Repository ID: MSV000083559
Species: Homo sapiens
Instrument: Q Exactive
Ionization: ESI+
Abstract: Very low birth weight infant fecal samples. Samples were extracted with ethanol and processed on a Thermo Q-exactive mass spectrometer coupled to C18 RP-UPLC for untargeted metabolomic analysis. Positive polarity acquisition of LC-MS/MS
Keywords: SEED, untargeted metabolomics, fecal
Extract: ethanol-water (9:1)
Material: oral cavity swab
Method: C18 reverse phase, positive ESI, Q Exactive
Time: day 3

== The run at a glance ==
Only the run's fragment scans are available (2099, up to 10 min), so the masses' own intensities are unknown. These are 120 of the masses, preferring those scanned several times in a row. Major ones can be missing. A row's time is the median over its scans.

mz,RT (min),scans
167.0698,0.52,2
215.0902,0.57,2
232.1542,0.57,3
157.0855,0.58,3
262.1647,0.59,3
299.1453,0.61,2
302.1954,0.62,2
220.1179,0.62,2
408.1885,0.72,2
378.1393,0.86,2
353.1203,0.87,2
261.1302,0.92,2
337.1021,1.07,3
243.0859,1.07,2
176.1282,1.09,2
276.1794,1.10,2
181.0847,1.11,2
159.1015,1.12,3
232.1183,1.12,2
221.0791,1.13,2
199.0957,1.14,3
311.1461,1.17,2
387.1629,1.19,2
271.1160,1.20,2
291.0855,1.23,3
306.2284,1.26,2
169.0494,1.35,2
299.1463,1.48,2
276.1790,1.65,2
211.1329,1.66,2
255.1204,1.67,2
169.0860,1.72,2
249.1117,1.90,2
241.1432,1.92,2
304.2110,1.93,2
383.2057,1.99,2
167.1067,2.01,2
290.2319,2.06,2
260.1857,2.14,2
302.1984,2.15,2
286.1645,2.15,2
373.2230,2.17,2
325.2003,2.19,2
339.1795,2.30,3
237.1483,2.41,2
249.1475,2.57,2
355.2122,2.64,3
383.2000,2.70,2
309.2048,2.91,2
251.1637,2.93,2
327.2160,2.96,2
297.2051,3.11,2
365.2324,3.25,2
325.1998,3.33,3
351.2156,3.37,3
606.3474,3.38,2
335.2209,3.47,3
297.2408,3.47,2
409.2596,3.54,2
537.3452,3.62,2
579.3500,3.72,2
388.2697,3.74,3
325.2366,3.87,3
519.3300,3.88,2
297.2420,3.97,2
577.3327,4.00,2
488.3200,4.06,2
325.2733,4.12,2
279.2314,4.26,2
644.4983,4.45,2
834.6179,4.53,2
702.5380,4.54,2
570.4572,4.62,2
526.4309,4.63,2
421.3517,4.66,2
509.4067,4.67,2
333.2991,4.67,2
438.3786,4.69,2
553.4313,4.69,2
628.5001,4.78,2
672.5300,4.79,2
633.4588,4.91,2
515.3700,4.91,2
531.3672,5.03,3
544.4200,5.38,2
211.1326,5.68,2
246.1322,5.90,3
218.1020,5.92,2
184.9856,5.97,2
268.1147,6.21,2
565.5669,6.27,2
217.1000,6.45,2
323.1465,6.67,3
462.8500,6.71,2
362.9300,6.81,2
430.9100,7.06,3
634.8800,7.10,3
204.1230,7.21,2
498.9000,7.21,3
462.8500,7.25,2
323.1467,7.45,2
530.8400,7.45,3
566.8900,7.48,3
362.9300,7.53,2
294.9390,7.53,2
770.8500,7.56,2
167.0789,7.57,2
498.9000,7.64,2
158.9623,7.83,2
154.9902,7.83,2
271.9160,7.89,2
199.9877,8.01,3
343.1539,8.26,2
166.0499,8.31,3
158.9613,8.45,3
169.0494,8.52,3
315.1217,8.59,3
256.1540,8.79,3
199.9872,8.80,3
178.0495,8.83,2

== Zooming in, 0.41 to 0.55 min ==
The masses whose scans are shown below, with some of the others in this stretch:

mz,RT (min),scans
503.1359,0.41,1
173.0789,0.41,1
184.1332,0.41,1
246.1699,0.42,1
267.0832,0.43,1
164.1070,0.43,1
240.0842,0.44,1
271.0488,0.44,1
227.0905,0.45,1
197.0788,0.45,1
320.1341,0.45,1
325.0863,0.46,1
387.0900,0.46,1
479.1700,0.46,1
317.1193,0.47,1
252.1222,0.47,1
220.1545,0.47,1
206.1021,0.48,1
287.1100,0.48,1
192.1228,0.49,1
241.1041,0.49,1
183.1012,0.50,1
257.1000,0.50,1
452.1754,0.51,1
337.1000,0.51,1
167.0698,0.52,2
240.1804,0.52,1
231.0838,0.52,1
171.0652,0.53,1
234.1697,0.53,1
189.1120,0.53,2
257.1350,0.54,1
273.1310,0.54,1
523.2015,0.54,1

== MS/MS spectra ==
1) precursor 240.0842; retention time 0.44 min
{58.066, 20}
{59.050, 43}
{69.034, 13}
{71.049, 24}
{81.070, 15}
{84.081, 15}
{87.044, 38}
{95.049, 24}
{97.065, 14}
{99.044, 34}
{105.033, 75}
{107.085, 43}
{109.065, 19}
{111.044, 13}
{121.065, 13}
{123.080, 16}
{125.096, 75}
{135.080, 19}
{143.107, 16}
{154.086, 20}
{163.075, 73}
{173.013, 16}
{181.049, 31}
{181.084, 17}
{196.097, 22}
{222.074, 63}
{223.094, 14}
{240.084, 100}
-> Mass differences fit H2O to 222.074. Tentative formulas, best first: C11H14NO5+ 0.72. Top candidate: [M+H]+ of C11H13NO5. If C11H14NO5+: assigned ions: 196.097 C10H14NO3+, 181.049 C9H9O4+, 163.075 C10H11O2+, 154.086 C8H12NO2+, 121.065 C8H9O+, 111.044 C6H7O2+, 109.065 C7H9O+, 107.085 C8H11+, 105.033 C7H5O+, 99.044 C5H7O2+, 97.065 C6H9O+, 95.049 C6H7O+, 87.044 C4H7O2+, 84.081 C5H10N+, 81.070 C6H9+, 71.049 C4H7O+, 69.034 C4H5O+, 59.050 C3H7O+, 58.066 C3H8N+.

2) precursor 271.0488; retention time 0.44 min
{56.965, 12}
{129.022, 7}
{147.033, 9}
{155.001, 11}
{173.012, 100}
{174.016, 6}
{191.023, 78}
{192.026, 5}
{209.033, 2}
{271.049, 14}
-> Reads as metal adduct ion. Estimated probability 0.67.

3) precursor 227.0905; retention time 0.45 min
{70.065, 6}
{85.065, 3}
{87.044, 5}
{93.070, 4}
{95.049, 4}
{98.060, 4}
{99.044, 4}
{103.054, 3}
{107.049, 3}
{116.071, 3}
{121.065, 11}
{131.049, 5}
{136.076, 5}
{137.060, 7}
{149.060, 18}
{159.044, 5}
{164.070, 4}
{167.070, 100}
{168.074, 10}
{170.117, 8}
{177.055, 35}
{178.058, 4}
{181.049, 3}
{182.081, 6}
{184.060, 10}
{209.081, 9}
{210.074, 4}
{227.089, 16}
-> Ion C11H15O5+, likely [M+H]+ of C11H14O5; structure open. Estimated probability 0.96.
Peak assignments:
- 87.044 C4H7O2+ (C7H8O3 lost)
- 121.065 C8H9O+ (C3H6O4 lost)
- 131.049 C9H7O+
- 137.060 C8H9O2+ (C3H6O3 lost)
- 149.060 C9H9O2+ (C2H6O3 lost)
- 159.044 C10H7O2+
- 167.070 C9H11O3+ (C2H4O2 lost)
- 177.055 C10H9O3+
- 209.081 C11H13O4+ (H2O lost)
- 227.089 C11H15O5+ (precursor)

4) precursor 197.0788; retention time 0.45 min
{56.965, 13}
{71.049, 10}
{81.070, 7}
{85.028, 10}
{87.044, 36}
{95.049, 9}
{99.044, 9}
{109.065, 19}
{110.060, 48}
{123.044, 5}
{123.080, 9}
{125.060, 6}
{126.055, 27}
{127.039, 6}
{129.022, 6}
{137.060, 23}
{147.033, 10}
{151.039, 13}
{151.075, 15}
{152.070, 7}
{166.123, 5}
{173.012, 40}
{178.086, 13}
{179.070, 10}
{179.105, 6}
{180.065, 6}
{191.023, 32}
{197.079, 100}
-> Best ion formula, uncertain: C8H14NaO4+. A better scan would help confirm this.

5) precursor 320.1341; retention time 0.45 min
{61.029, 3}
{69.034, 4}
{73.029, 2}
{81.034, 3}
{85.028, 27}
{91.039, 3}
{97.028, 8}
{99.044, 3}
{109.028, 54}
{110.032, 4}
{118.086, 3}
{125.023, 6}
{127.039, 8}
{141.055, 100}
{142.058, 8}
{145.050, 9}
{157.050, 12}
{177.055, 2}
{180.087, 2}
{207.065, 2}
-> Ion C13H22NO8+, likely [M+NH4]+ of C13H18O8; structure open. Estimated probability 1.00. Likely class: Organooxygen compounds.
Peak assignments:
- 85.028 C4H5O2+
- 97.028 C5H5O2+
- 109.028 C6H5O2+
- 125.023 C6H5O3+ (C7H17NO5 lost)
- 127.039 C6H7O3+ (C7H15NO5 lost)
- 141.055 C7H9O3+ (C6H13NO5 lost)
- 145.050 C6H9O4+ (C7H13NO4 lost)
- 157.050 C7H9O4+ (C6H13NO4 lost)
Candidates for C13H18O8 [M+NH4]+, with the chance of each:
- Methoxybenzenediol + O-Hex, COc1cc(O)ccc1OC1OC(CO)C(O)C(O)C1O, p=0.26
- COc1cc(O)cc(OC2OC(CO)C(O)C(O)C2O)c1, p=0.13
- Tachioside, COc1cc(OC2OC(CO)C(O)C(O)C2O)ccc1O, p=0.12
- COc1ccc(O)c(OC2OC(CO)C(O)C(O)C2O)c1, p=0.07
- COc1c(O)cccc1OC1OC(CO)C(O)C(O)C1O, p=0.06
- something else, p=0.36

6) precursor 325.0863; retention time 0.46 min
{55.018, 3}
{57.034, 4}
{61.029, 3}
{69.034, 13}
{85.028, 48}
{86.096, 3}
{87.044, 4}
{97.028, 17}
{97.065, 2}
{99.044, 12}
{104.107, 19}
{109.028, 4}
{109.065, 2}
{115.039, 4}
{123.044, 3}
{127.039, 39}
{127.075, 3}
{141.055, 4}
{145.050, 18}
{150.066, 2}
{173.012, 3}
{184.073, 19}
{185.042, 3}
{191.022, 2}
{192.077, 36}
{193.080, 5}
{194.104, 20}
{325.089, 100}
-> By mass alone: 115.039 C5H7O3+, 104.107 C5H14NO+, 87.044 C4H7O2+, 86.096 C5H12N+, 85.028 C4H5O2+, 61.029 C2H5O2+, 57.034 C3H5O+, 55.018 C3H3O+. Often a marker: 104.107 (choline); isomers are possible. Tentative formulas, best first: C14H17N2O5S+ 0.15.

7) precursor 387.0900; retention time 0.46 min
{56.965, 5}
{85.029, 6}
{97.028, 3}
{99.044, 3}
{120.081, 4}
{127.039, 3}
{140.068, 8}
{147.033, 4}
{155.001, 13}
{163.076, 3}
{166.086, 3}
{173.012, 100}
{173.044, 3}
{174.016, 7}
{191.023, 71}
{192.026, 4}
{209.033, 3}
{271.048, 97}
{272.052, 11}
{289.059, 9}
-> Reads as metal adduct ion. Estimated probability 0.70.

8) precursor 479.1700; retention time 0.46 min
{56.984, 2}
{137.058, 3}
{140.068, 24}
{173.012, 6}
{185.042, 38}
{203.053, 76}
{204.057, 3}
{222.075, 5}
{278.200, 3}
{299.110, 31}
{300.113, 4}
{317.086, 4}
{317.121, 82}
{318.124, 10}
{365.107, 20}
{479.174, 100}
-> Mass differences fit C6H10O5 to 317.121, C6H12O6 to 299.110.

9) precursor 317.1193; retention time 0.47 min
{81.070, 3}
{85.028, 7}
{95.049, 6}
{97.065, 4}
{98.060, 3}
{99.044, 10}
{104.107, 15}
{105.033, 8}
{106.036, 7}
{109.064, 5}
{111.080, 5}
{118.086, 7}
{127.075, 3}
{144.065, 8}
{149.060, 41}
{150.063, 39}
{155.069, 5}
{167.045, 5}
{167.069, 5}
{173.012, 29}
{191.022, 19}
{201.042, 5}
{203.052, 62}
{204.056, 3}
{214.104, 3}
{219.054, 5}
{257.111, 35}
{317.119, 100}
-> Ion C12H22NaO8+, likely [M+Na]+ of C12H22O8; structure open.

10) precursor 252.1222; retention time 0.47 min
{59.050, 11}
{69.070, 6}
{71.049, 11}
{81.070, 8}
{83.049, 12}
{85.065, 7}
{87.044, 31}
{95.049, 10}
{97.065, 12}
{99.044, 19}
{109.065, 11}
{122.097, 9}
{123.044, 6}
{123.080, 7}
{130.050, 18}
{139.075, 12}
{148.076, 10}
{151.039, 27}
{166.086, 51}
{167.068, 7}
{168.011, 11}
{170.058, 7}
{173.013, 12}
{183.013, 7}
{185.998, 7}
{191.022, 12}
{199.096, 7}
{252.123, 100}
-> Best ion formula, uncertain: C11H19NNaO4+. Another ion of the same compound would help confirm this. Estimated probability 0.68.
Peak assignments:
- 59.050 C3H7O+ (C8H12NNaO3 lost)
- 69.070 C5H9+ (C6H10NNaO4 lost)
- 71.049 C4H7O+ (C7H12NNaO3 lost)
- 81.070 C6H9+ (C5H10NNaO4 lost)
- 83.049 C5H7O+ (C6H12NNaO3 lost)
- 85.065 C5H9O+ (C6H10NNaO3 lost)
- 87.044 C4H7O2+ (C7H12NNaO2 lost)
- 95.049 C6H7O+ (C5H12NNaO3 lost)
- 97.065 C6H9O+ (C5H10NNaO3 lost)
- 99.044 C5H7O2+ (C6H12NNaO2 lost)
- 109.065 C7H9O+ (C4H10NNaO3 lost)
- 122.097 C8H12N+ (C3H7NaO4 lost)
- 123.044 C7H7O2+
- 130.050 C5H8NO3+ (C6H11NaO lost)
- 139.075 C8H11O2+ (C3H8NNaO2 lost)
- 148.076 C9H10NO+
- 151.039 C8H7O3+
- 166.086 C9H12NO2+
- 167.068 C7H12NaO3+ (C4H7NO lost)
- 199.096 C10H15O4+ (CH4NNa lost)
- 252.123 C11H19NNaO4+ (precursor)

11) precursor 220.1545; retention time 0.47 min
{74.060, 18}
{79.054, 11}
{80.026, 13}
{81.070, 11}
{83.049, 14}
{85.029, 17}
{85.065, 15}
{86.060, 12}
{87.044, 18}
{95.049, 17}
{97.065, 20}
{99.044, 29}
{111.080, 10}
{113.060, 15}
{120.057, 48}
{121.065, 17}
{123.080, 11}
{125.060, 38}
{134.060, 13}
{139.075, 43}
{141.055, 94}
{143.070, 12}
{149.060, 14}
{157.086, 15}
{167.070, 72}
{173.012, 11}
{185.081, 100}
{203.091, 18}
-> Ion C10H22NO4+, likely [M+NH4]+ of C10H18O4; structure open. A better scan would help confirm this. Estimated probability 0.87.
Peak assignments:
- 79.054 C6H7+
- 81.070 C6H9+
- 83.049 C5H7O+
- 85.029 C4H5O2+
- 85.065 C5H9O+ (C5H13NO3 lost)
- 87.044 C4H7O2+ (C6H15NO2 lost)
- 95.049 C6H7O+
- 97.065 C6H9O+
- 99.044 C5H7O2+
- 111.080 C7H11O+
- 113.060 C6H9O2+
- 121.065 C8H9O+
- 125.060 C7H9O2+
- 139.075 C8H11O2+
- 143.070 C7H11O3+
- 157.086 C8H13O3+

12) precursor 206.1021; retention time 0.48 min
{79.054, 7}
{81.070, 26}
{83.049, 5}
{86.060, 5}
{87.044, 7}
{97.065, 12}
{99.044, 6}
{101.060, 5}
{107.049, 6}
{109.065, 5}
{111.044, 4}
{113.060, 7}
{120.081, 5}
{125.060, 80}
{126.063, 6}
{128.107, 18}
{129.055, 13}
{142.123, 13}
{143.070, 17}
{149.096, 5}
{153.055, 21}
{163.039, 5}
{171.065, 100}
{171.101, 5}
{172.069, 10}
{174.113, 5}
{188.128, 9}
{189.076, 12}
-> Ion C8H16NO5+, likely [M+NH4]+ of C8H12O5; structure open. Estimated probability 0.98.
Peak assignments:
- 79.054 C6H7+
- 81.070 C6H9+ (C2H7NO5 lost)
- 83.049 C5H7O+ (C3H9NO4 lost)
- 87.044 C4H7O2+ (C4H9NO3 lost)
- 97.065 C6H9O+ (C2H7NO4 lost)
- 99.044 C5H7O2+ (C3H9NO3 lost)
- 101.060 C5H9O2+ (C3H7NO3 lost)
- 107.049 C7H7O+
- 109.065 C7H9O+
- 111.044 C6H7O2+
- 113.060 C6H9O2+ (C2H7NO3 lost)
- 125.060 C7H9O2+
- 129.055 C6H9O3+ (C2H7NO2 lost)
- 143.070 C7H11O3+ (CH5NO2 lost)
- 153.055 C8H9O3+ (2 H2O + NH3 lost)
- 171.065 C8H11O4+ (H2O + NH3 lost)
- 189.076 C8H13O5+ (NH3 lost)

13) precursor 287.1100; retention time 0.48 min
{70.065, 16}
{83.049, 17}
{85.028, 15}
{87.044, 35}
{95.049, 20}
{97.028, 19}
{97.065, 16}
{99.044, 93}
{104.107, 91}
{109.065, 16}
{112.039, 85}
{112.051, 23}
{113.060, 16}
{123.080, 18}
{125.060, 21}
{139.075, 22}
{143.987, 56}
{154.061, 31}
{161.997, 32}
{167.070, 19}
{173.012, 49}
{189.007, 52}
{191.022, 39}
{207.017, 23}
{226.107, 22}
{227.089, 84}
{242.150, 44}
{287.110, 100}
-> Mass differences fit C2H4O2 to 227.089. By mass alone: 112.039 C5H6NO2+, 104.107 C5H14NO+, 87.044 C4H7O2+, 85.028 C4H5O2+, 70.065 C4H8N+. Often a marker: 104.107 (choline), 70.065 (proline immonium); isomers are possible.

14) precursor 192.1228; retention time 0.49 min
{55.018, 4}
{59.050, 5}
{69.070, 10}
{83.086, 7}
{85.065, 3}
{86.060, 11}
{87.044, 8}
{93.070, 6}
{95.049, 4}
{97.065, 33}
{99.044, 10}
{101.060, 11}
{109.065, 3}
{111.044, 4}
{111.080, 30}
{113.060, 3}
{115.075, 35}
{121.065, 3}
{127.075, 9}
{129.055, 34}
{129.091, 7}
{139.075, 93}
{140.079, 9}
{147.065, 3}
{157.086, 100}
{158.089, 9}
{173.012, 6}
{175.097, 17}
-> Ion C8H18NO4+, likely [M+NH4]+ of C8H14O4; structure open. Estimated probability 0.97.
Peak assignments:
- 55.018 C3H3O+
- 59.050 C3H7O+ (C5H11NO3 lost)
- 69.070 C5H9+ (C3H9NO4 lost)
- 83.086 C6H11+ (C2H7NO4 lost)
- 87.044 C4H7O2+ (C4H11NO2 lost)
- 93.070 C7H9+
- 95.049 C6H7O+
- 97.065 C6H9O+
- 99.044 C5H7O2+
- 101.060 C5H9O2+ (C3H9NO2 lost)
- 111.080 C7H11O+
- 115.075 C6H11O2+ (C2H7NO2 lost)
- 127.075 C7H11O2+
- 129.055 C6H9O3+
- 129.091 C7H13O2+ (CH5NO2 lost)
- 139.075 C8H11O2+ (2 H2O + NH3 lost)
- 157.086 C8H13O3+ (H2O + NH3 lost)
- 175.097 C8H15O4+ (NH3 lost)

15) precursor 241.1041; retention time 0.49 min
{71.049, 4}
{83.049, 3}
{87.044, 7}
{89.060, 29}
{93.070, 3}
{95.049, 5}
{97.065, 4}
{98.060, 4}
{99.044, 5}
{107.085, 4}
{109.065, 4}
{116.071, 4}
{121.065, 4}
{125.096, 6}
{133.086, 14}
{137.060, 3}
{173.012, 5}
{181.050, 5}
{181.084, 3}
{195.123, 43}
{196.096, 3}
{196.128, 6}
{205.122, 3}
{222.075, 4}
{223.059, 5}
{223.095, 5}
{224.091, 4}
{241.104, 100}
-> Best ion formula, uncertain: C10H18NaO5+. Another ion of the same compound would help confirm this. Estimated probability 0.61.
Peak assignments:
- 71.049 C4H7O+ (C6H11NaO4 lost)
- 83.049 C5H7O+ (C5H11NaO4 lost)
- 87.044 C4H7O2+ (C6H11NaO3 lost)
- 89.060 C4H9O2+ (C6H9NaO3 lost)
- 93.070 C7H9+
- 95.049 C6H7O+
- 97.065 C6H9O+ (C4H9NaO4 lost)
- 99.044 C5H7O2+ (C5H11NaO3 lost)
- 107.085 C8H11+
- 109.065 C7H9O+
- 121.065 C8H9O+
- 137.060 C8H9O2+
- 181.084 C8H14NaO3+ (C2H4O2 lost)
- 223.095 C10H16NaO4+ (H2O lost)
- 241.104 C10H18NaO5+ (precursor)

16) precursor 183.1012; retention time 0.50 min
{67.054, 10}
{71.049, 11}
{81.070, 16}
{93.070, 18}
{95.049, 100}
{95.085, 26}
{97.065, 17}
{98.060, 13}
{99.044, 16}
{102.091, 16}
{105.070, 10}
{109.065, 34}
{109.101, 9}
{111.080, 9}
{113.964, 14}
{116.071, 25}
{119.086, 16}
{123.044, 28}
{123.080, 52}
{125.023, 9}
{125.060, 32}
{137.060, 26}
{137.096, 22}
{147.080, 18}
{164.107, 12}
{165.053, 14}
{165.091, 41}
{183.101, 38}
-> The ion is C10H15O3+. Estimated probability 1.00.
Peak assignments:
- 67.054 C5H7+ (C5H8O3 lost)
- 71.049 C4H7O+ (C6H8O2 lost)
- 81.070 C6H9+ (C4H6O3 lost)
- 93.070 C7H9+ (C3H6O3 lost)
- 95.049 C6H7O+ (C4H8O2 lost)
- 95.085 C7H11+ (C3H4O3 lost)
- 97.065 C6H9O+ (C4H6O2 lost)
- 99.044 C5H7O2+ (C5H8O lost)
- 105.070 C8H9+ (C2H6O3 lost)
- 109.065 C7H9O+ (C3H6O2 lost)
- 109.101 C8H13+ (C2H2O3 lost)
- 111.080 C7H11O+ (C3H4O2 lost)
- 119.086 C9H11+ (CH2O2 + H2O lost)
- 123.044 C7H7O2+ (C3H8O lost)
- 125.023 C6H5O3+ (C4H10 lost)
- 125.060 C7H9O2+ (C3H6O lost)
- 137.060 C8H9O2+ (C2H6O lost)
- 147.080 C10H11O+ (2 H2O lost)
- 165.091 C10H13O2+ (H2O lost)
- 183.101 C10H15O3+ (precursor)

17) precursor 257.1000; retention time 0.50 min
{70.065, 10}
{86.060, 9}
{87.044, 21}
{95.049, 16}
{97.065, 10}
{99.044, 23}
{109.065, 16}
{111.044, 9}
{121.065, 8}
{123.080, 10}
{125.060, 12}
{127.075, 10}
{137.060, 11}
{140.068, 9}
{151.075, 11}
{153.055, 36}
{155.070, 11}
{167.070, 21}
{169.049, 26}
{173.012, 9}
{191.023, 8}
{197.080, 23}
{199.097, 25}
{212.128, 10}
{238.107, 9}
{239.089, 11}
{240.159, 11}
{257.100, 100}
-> Mass differences fit H2O to 239.089, C2H4O2 to 197.080, C6H10O5 to 95.049. By mass alone: 87.044 C4H7O2+, 86.060 C4H8NO+, 70.065 C4H8N+. Often a marker: 70.065 (proline immonium); isomers are possible.

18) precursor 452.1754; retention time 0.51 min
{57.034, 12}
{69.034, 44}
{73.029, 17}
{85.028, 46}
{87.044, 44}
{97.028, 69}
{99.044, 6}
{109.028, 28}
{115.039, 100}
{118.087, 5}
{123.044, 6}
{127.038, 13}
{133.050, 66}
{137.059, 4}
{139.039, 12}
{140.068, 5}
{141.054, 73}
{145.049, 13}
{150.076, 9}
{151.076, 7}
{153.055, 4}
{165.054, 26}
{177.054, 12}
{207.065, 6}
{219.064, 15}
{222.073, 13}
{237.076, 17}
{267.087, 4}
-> The ion is C18H30NO12+. Estimated probability 1.00.
Peak assignments:
- 57.034 C3H5O+
- 69.034 C4H5O+
- 73.029 C3H5O2+
- 85.028 C4H5O2+
- 87.044 C4H7O2+
- 97.028 C5H5O2+
- 99.044 C5H7O2+
- 109.028 C6H5O2+
- 115.039 C5H7O3+
- 123.044 C7H7O2+
- 127.038 C6H7O3+
- 133.050 C5H9O4+
- 139.039 C7H7O3+
- 141.054 C7H9O3+
- 145.049 C6H9O4+
- 150.076 C5H12NO4+
- 151.076 C9H11O2+
- 165.054 C9H9O3+
- 177.054 C10H9O3+
- 207.065 C11H11O4+
- 219.064 C12H11O4+
- 237.076 C12H13O5+

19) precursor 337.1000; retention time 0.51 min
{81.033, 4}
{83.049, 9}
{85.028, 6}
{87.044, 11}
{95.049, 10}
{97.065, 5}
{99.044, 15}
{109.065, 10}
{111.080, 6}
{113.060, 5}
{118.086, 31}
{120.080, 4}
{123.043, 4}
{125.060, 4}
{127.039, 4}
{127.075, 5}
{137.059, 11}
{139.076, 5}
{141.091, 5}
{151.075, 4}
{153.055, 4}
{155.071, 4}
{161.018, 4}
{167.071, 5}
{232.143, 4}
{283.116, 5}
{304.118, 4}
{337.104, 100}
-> By mass alone: 118.086 C5H12NO2+, 87.044 C4H7O2+, 85.028 C4H5O2+.

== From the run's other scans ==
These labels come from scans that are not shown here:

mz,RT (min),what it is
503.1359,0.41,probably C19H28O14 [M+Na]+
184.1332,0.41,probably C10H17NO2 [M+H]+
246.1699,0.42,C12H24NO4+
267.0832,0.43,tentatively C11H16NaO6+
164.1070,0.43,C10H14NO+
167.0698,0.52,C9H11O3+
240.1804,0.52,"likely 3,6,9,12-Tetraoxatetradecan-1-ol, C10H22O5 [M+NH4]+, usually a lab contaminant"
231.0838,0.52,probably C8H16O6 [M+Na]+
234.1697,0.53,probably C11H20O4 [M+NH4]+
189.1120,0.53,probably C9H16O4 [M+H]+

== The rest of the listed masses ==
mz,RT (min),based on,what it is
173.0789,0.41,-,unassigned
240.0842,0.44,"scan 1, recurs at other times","unassigned (perhaps background, or a peak's tail)"
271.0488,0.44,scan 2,probably a metal adduct ion
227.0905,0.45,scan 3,probably C11H14O5 [M+H]+
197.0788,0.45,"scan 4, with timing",probably [M+Na]+ of the molecule that gives 192.1228 (C8H14O4)
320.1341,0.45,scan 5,probably C13H18O8 [M+NH4]+
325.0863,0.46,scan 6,unassigned
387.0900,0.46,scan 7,probably a metal adduct ion
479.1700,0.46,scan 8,unassigned
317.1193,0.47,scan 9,probably C12H22O8 [M+Na]+
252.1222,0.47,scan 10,tentatively C11H19NNaO4+
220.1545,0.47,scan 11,probably C10H18O4 [M+NH4]+
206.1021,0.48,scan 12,probably C8H12O5 [M+NH4]+
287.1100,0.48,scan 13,unassigned
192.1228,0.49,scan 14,probably C8H14O4 [M+NH4]+
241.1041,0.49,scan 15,tentatively C10H18NaO5+
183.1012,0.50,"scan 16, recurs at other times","C10H15O3+ (perhaps background, or a peak's tail)"
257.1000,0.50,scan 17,unassigned
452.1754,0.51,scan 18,C18H30NO12+
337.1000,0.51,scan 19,unassigned
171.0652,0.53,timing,probably [M+H-H2O]+ of the molecule that gives 206.1021 (C8H12O5)
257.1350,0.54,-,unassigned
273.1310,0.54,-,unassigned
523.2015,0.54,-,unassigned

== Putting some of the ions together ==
- At 0.48 min, 2 masses probably come from one molecule, C8H12O5: 206.1021 [M+NH4]+ and 171.0652 [M+H-H2O]+.
- At 0.49 min, 2 masses probably come from one molecule, C8H14O4: 192.1228 [M+NH4]+ and 197.0788 [M+Na]+.